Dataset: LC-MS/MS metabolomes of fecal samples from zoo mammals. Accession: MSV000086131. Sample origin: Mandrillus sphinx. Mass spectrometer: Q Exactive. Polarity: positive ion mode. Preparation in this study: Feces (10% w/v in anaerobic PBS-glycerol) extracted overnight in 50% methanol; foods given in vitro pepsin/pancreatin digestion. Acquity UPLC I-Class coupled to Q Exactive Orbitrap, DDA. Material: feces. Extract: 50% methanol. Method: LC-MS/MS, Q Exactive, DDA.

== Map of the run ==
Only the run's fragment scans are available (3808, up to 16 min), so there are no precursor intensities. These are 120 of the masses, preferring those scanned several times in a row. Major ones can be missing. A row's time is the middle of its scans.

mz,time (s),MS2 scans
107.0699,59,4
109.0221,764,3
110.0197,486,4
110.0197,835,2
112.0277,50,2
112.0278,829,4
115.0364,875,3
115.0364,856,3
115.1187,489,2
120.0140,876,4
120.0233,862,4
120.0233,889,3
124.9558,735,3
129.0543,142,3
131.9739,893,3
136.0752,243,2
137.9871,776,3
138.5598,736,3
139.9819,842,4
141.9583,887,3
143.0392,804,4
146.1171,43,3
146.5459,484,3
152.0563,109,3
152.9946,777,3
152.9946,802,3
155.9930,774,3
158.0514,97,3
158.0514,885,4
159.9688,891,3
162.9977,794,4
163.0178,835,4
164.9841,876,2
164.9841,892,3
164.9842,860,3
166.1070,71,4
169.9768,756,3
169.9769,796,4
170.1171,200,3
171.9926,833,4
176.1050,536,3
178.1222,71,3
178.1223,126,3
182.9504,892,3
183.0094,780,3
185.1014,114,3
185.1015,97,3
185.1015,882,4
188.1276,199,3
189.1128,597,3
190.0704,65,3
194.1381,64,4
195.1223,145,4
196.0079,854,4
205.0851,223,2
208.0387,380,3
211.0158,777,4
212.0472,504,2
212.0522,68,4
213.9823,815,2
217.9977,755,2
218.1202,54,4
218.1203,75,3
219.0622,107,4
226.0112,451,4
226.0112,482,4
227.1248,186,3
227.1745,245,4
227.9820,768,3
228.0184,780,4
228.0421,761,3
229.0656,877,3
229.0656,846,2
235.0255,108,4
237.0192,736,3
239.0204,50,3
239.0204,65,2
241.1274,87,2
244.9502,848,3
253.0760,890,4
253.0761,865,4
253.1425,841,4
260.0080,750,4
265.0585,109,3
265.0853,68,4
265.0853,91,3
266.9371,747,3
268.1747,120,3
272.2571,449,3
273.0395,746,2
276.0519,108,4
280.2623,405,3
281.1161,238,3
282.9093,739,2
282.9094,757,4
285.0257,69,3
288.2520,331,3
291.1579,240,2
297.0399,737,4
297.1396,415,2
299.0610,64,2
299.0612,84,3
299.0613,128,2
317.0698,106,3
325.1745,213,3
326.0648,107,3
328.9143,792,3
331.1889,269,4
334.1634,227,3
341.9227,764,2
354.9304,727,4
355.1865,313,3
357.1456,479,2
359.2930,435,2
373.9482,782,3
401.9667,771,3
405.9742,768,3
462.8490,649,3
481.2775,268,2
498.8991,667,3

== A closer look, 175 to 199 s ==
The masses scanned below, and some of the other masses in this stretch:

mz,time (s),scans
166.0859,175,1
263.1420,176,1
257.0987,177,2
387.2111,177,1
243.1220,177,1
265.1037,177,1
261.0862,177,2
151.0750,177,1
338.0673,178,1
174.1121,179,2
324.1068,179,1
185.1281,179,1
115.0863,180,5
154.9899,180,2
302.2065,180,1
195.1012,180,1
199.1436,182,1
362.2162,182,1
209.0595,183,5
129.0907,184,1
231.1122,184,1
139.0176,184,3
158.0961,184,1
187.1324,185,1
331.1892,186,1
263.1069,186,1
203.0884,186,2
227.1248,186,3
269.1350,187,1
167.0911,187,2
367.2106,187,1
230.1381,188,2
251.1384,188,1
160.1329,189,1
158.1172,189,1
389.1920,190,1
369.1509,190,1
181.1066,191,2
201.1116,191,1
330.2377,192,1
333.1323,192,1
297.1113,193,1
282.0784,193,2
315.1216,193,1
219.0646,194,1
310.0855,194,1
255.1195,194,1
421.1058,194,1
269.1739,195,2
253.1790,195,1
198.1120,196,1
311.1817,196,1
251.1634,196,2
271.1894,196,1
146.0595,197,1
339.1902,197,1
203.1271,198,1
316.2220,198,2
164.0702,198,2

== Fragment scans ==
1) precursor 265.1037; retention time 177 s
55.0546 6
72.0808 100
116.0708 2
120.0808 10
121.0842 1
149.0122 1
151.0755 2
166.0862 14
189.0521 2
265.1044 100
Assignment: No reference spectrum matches. No confident formula. Fragments with one fitting formula: 72.0808 C4H10N+, 55.0546 C4H7+.

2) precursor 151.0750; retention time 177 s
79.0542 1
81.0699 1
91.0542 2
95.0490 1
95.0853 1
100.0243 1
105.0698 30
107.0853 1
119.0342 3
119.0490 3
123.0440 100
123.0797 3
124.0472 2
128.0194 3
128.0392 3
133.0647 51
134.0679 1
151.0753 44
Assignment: The ion is C9H11O2+. Estimated probability 1.00.
Peaks:
151.0753 C9H11O2+ (precursor)
133.0647 C9H9O+ (loss of H2O)
123.0440 C7H7O2+ (loss of C2H4)
105.0698 C8H9+ (loss of CH2O2)

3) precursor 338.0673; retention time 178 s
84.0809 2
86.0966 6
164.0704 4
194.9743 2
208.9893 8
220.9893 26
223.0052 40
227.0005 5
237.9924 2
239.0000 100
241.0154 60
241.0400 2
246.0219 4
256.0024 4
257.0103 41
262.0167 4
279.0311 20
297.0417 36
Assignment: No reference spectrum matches. Tentative formulas, best first: C18H13ClN3O2+, score 0.39. Fragments with one fitting formula: 86.0966 C5H12N+.

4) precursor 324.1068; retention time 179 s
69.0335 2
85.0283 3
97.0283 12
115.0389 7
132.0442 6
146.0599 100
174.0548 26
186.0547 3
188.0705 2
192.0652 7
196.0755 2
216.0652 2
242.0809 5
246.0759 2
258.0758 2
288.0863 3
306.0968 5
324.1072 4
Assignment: The ion is C15H18NO7+. Estimated probability 1.00.
Peaks:
324.1072 C15H18NO7+ (precursor)
306.0968 C15H16NO6+ (loss of H2O)
242.0809 C14H12NO3+
192.0652 C10H10NO3+ (loss of C5H8O4)
174.0548 C10H8NO2+ (loss of C5H10O5)
146.0599 C9H8NO+ (loss of C6H10O6)
132.0442 C8H6NO+ (loss of C7H12O6)
115.0389 C5H7O3+
97.0283 C5H5O2+

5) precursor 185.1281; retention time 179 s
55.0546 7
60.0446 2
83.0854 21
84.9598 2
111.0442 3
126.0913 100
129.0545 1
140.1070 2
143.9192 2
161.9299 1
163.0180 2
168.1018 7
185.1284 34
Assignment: The ion is C9H17N2O2+. Estimated probability 0.94.
Peaks:
185.1284 C9H17N2O2+ (precursor)
168.1018 C9H14NO2+ (loss of NH3)
126.0913 C7H12NO+ (loss of C2H5NO)
83.0854 C6H11+ (loss of C3H6N2O2)
55.0546 C4H7+ (loss of C5H10N2O2)

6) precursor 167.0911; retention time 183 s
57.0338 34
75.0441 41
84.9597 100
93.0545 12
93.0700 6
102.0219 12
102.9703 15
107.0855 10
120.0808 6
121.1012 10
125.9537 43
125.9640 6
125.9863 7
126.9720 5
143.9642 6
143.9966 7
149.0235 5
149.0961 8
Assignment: C6H15O5+; most likely C6H14O5 as [M+H]+. No structure assigned. Some main peaks are unassigned, so the spectrum may be mixed.

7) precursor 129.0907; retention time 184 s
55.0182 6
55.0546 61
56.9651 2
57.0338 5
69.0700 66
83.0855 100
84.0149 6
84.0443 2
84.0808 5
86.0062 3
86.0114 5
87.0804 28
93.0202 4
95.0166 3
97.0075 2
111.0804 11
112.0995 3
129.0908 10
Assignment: C7H13O2+; most likely C7H12O2 as [M+H]+. No structure assigned. Estimated probability 0.92.
Candidates for C7H12O2 [M+H]+, with the chance of each:
CCC1CCCC(=O)O1: 4%
4-butan-2-yloxetan-2-one, CCC(C)C1CC(=O)O1: 4%
CC1CCC(=O)OC1C: 4%
something else: 88%
Peaks:
129.0908 C7H13O2+ (precursor)
111.0804 C7H11O+ (loss of H2O)
87.0804 C5H11O+ (loss of C2H2O)
83.0855 C6H11+ (loss of CH2O2)
69.0700 C5H9+ (loss of C2H4O2)
57.0338 C3H5O+ (loss of C4H8O)
55.0546 C4H7+ (loss of C3H6O2)
55.0182 C3H3O+ (loss of C4H10O)

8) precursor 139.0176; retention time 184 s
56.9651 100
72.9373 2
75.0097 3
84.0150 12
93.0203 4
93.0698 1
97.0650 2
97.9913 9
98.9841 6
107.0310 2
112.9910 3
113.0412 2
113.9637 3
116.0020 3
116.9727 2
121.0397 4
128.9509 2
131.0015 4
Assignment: Probably not a sample metabolite as such: calcium adduct ion, CaC4H7N2O+. Estimated probability 0.92.

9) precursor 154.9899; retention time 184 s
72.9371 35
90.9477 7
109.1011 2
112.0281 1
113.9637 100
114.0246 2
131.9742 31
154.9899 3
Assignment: Reads as inorganic or metal-containing ion. Estimated probability 0.80.

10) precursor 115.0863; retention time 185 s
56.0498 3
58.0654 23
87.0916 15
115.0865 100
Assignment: Tentatively 1,3-Dimethyl-2-imidazolidinone, CN1CCN(C)C1=O (C5H10N2O, [M+H]+). Estimated probability 0.68.
Candidates for C5H10N2O [M+H]+, with the chance of each:
1,3-Dimethyl-2-imidazolidinone, CN1CCN(C)C1=O: 68%
1-methylpiperazin-2-one, CN1CCNCC1=O: 7%
something else: 25%
Peaks:
115.0865 C5H11N2O+ (precursor)
87.0916 C4H11N2+ (loss of CO)
58.0654 C3H8N+ (loss of C2H3NO)
56.0498 C3H6N+ (loss of C2H5NO)

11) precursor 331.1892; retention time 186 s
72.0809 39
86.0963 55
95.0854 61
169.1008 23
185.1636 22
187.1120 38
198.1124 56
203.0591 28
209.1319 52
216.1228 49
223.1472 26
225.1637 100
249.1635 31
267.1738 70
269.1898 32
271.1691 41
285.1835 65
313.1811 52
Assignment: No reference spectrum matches. No confident formula. Precursor loses C2H4O2 to 271.1691, CH2O2 + H2O to 267.1738. Fragments with one fitting formula: 169.1008 C13H13+, 95.0854 C7H11+, 86.0963 C5H12N+, 72.0809 C4H10N+. Often a marker: 86.0963 (leucine or isoleucine immonium); isomers are possible.

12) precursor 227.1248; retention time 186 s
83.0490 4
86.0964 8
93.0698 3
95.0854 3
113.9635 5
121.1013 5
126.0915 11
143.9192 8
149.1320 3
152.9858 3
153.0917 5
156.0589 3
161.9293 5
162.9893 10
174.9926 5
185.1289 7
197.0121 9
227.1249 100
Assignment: The ion is C8H15N6O2+. Possibly formed in the source.

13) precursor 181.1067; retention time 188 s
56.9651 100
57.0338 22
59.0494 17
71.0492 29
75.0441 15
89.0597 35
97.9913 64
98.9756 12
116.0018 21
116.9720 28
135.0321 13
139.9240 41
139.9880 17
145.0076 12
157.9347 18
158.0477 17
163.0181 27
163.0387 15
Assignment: C7H17O5+; most likely C7H16O5 as [M+H]+. No structure assigned. Some main peaks are unassigned, so the spectrum may be mixed.

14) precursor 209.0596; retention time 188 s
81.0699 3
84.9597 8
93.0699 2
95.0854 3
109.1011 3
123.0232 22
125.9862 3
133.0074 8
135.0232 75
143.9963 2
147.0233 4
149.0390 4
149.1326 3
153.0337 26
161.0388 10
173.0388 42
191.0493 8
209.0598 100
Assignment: Probably not a sample metabolite as such: calcium adduct ion, CaC8H13N2O2+. This scan alone may not settle the call. Estimated probability 0.81.

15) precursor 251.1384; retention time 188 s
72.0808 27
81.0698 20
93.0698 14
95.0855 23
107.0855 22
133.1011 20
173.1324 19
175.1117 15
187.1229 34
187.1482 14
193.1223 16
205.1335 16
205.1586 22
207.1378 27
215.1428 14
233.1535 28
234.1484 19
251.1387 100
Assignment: Tentative composition C13H19N2O3+. Estimated probability 0.84. Class: Diazines.
Candidates for C13H18N2O3 [M+H]+, with the chance of each:
Heptabarb, CCC1(C2=CCCCCC2)C(=O)NC(=O)NC1=O: 46%
something else: 54%
Peaks:
251.1387 C13H19N2O3+ (precursor)
205.1335 C12H17N2O+ (loss of CH2O2)
193.1223 C12H17O2+ (loss of CH2N2O)
187.1229 C12H15N2+ (loss of CH2O2 + H2O)
175.1117 C12H15O+ (loss of CH4N2O2)
133.1011 C10H13+ (loss of C3H6N2O3)
107.0855 C8H11+ (loss of C5H8N2O3)
95.0855 C7H11+ (loss of C6H8N2O3)
93.0698 C7H9+ (loss of C6H10N2O3)
81.0698 C6H9+ (loss of C7H10N2O3)
72.0808 C4H10N+ (loss of C9H9NO3)

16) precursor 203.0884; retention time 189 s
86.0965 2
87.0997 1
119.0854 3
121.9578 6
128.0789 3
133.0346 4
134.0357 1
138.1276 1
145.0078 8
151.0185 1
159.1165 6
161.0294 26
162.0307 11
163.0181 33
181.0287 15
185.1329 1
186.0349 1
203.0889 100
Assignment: Tentative composition C7H16NaO5+. Another ion of the same compound would help confirm this.

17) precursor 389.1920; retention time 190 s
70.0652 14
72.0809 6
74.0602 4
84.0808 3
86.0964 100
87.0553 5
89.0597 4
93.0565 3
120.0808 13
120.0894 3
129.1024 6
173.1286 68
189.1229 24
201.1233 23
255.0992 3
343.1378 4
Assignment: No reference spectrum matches. Tentative formulas, best first: C18H25N6O4+, score 0.55. If right, neutral C18H24N6O4, [M+H]+. Assuming C18H25N6O4+: assigned product ions: 201.1233 C9H17N2O3+, 189.1229 C8H17N2O3+, 173.1286 C8H17N2O2+, 129.1024 C6H13N2O+, 120.0808 C8H10N+, 87.0553 C3H7N2O+, 86.0964 C5H12N+, 72.0809 C4H10N+, 70.0652 C4H8N+.

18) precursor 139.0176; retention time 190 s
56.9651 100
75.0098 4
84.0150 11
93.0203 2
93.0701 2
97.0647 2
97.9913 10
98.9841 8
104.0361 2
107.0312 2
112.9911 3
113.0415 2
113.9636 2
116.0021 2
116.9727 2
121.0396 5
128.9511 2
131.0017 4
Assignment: Probably not a sample metabolite as such: calcium adduct ion, CaC4H7N2O+. Estimated probability 0.92.

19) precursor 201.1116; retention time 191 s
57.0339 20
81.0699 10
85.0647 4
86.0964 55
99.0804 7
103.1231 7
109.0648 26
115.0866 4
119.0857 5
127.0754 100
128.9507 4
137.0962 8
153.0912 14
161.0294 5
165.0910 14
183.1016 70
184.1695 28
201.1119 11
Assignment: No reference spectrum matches. No confident formula. Precursor loses H2O to 183.1016, 2 H2O to 165.0910. Fragments with one fitting formula: 153.0912 C9H13O2+, 137.0962 C9H13O+, 127.0754 C7H11O2+, 109.0648 C7H9O+, 99.0804 C6H11O+, 81.0699 C6H9+, 57.0339 C3H5O+.

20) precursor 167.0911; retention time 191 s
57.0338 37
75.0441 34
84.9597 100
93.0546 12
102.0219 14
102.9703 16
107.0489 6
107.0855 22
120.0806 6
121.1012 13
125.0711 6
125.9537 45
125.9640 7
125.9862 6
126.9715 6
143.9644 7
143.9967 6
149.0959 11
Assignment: C6H15O5+; most likely C6H14O5 as [M+H]+. No structure assigned. Some main peaks are unassigned, so the spectrum may be mixed.

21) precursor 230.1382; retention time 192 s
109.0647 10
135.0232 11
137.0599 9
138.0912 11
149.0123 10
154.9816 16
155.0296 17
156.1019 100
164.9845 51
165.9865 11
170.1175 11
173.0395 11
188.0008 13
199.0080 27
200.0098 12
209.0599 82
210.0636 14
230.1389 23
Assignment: The ion is C11H20NO4+. This scan alone may not settle the call. Some main peaks are unassigned, so the spectrum may be mixed.

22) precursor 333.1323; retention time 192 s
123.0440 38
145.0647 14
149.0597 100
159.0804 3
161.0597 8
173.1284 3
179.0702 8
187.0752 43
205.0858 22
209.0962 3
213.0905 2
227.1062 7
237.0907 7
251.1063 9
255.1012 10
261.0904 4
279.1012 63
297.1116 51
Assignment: The ion is C18H21O6+. Estimated probability 1.00.
Peaks:
297.1116 C18H17O4+ (loss of 2 H2O)
279.1012 C18H15O3+ (loss of 3 H2O)
261.0904 C18H13O2+
255.1012 C16H15O3+ (loss of C2H6O3)
251.1063 C17H15O2+
237.0907 C16H13O2+
227.1062 C15H15O2+ (loss of C3H6O4)
205.0858 C12H13O3+ (loss of C6H8O3)
187.0752 C12H11O2+ (loss of C6H10O4)
179.0702 C10H11O3+ (loss of C8H10O3)
161.0597 C10H9O2+ (loss of C8H12O4)
149.0597 C9H9O2+ (loss of C9H12O4)
145.0647 C10H9O+ (loss of C8H12O5)
123.0440 C7H7O2+

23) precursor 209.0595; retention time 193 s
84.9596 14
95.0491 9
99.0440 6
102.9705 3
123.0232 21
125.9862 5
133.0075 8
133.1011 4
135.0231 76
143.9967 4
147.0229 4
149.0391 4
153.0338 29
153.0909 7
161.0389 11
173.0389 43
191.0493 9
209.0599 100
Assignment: Probably not a sample metabolite as such: calcium adduct ion, CaC8H13N2O2+. This scan alone may not settle the call. Estimated probability 0.81.

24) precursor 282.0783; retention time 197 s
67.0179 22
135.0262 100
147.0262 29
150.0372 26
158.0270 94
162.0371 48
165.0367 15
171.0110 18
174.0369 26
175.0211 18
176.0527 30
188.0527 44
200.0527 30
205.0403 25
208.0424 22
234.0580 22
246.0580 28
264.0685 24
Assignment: The ion is C13H16NO4S+. Estimated probability 0.97.
Peaks:
264.0685 C13H14NO3S+ (loss of H2O)
246.0580 C13H12NO2S+ (loss of 2 H2O)
234.0580 C12H12NO2S+ (loss of CH4O2)
208.0424 C10H10NO2S+ (loss of C3H6O2)
200.0527 C12H10NS+
188.0527 C11H10NS+ (loss of C2H6O4)
176.0527 C10H10NS+ (loss of C3H6O4)
175.0211 C10H7OS+ (loss of C3H9NO3)
174.0369 C10H8NS+ (loss of C3H8O4)
171.0110 C7H7O3S+ (loss of C6H9NO)
165.0367 C9H9OS+ (loss of C4H7NO3)
162.0371 C9H8NS+ (loss of C4H8O4)
158.0270 C6H8NO2S+ (loss of C7H8O2)
150.0372 C8H8NS+ (loss of C5H8O4)
147.0262 C9H7S+ (loss of C4H9NO4)
135.0262 C8H7S+ (loss of C5H9NO4)
67.0179 C4H3O+

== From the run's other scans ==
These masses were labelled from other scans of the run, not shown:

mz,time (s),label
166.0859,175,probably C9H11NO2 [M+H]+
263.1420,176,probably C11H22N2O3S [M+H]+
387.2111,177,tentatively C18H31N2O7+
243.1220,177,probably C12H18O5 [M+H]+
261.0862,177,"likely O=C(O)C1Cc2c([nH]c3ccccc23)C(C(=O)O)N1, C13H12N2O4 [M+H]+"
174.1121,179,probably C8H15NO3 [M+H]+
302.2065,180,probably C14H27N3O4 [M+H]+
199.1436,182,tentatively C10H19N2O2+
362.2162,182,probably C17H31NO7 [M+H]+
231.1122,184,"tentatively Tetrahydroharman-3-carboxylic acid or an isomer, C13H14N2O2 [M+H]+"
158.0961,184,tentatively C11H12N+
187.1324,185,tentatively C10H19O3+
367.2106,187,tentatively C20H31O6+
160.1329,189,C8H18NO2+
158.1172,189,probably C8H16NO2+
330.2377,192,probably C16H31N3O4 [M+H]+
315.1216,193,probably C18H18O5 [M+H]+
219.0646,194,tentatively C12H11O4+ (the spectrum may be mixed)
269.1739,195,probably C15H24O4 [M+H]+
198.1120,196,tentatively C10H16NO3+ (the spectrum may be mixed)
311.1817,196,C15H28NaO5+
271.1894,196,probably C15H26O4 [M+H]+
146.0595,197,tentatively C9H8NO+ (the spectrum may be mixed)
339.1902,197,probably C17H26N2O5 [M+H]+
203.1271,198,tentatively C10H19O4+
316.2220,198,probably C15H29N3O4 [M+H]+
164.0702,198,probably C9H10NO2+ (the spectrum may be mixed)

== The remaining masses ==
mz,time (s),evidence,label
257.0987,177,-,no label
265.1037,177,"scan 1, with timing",probably [M+Na]+ of the molecule that gives 243.1220 (C12H18O5)
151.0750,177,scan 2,C9H11O2+
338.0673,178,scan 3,no label
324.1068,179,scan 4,C15H18NO7+
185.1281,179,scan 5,C9H17N2O2+
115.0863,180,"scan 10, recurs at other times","tentatively 1,3-Dimethyl-2-imidazolidinone, C5H10N2O [M+H]+ (perhaps background, or a peak's tail)"
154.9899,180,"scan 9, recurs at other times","probably an inorganic or metal-containing ion (perhaps background, or a peak's tail)"
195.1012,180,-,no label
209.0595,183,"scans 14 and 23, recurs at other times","probably a calcium adduct ion (perhaps background, or a peak's tail)"
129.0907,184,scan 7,probably C7H12O2 [M+H]+
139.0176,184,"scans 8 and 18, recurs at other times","probably a calcium adduct ion (perhaps background, or a peak's tail)"
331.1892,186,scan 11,no label
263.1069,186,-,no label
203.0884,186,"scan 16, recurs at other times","tentatively C7H16NaO5+ (perhaps background, or a peak's tail)"
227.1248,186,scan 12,probably C8H15N6O2+
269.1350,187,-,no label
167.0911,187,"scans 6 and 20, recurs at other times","probably C6H14O5 [M+H]+ (the spectrum may be mixed) (perhaps background, or a peak's tail)"
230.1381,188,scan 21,probably C11H20NO4+ (the spectrum may be mixed)
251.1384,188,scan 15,tentatively C13H19N2O3+
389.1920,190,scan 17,no label
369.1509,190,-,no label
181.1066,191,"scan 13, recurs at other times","probably C7H16O5 [M+H]+ (the spectrum may be mixed) (perhaps background, or a peak's tail)"
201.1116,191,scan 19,no label
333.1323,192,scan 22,C18H21O6+
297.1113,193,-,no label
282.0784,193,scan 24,C13H16NO4S+
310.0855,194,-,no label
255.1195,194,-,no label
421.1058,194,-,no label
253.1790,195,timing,probably [M+H-H2O]+ of the molecule that gives 271.1894 (C15H26O4)
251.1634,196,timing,probably [M+H-H2O]+ of the molecule that gives 269.1739 (C15H24O4)

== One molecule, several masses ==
- At 177 s, 2 masses probably come from one molecule, C12H18O5: 243.1220 [M+H]+ and 265.1037 [M+Na]+.
- At 195 s, 2 masses probably come from one molecule, C15H24O4: 269.1739 [M+H]+ and 251.1634 [M+H-H2O]+.
- At 196 s, 2 masses probably come from one molecule, C15H26O4: 271.1894 [M+H]+ and 253.1790 [M+H-H2O]+.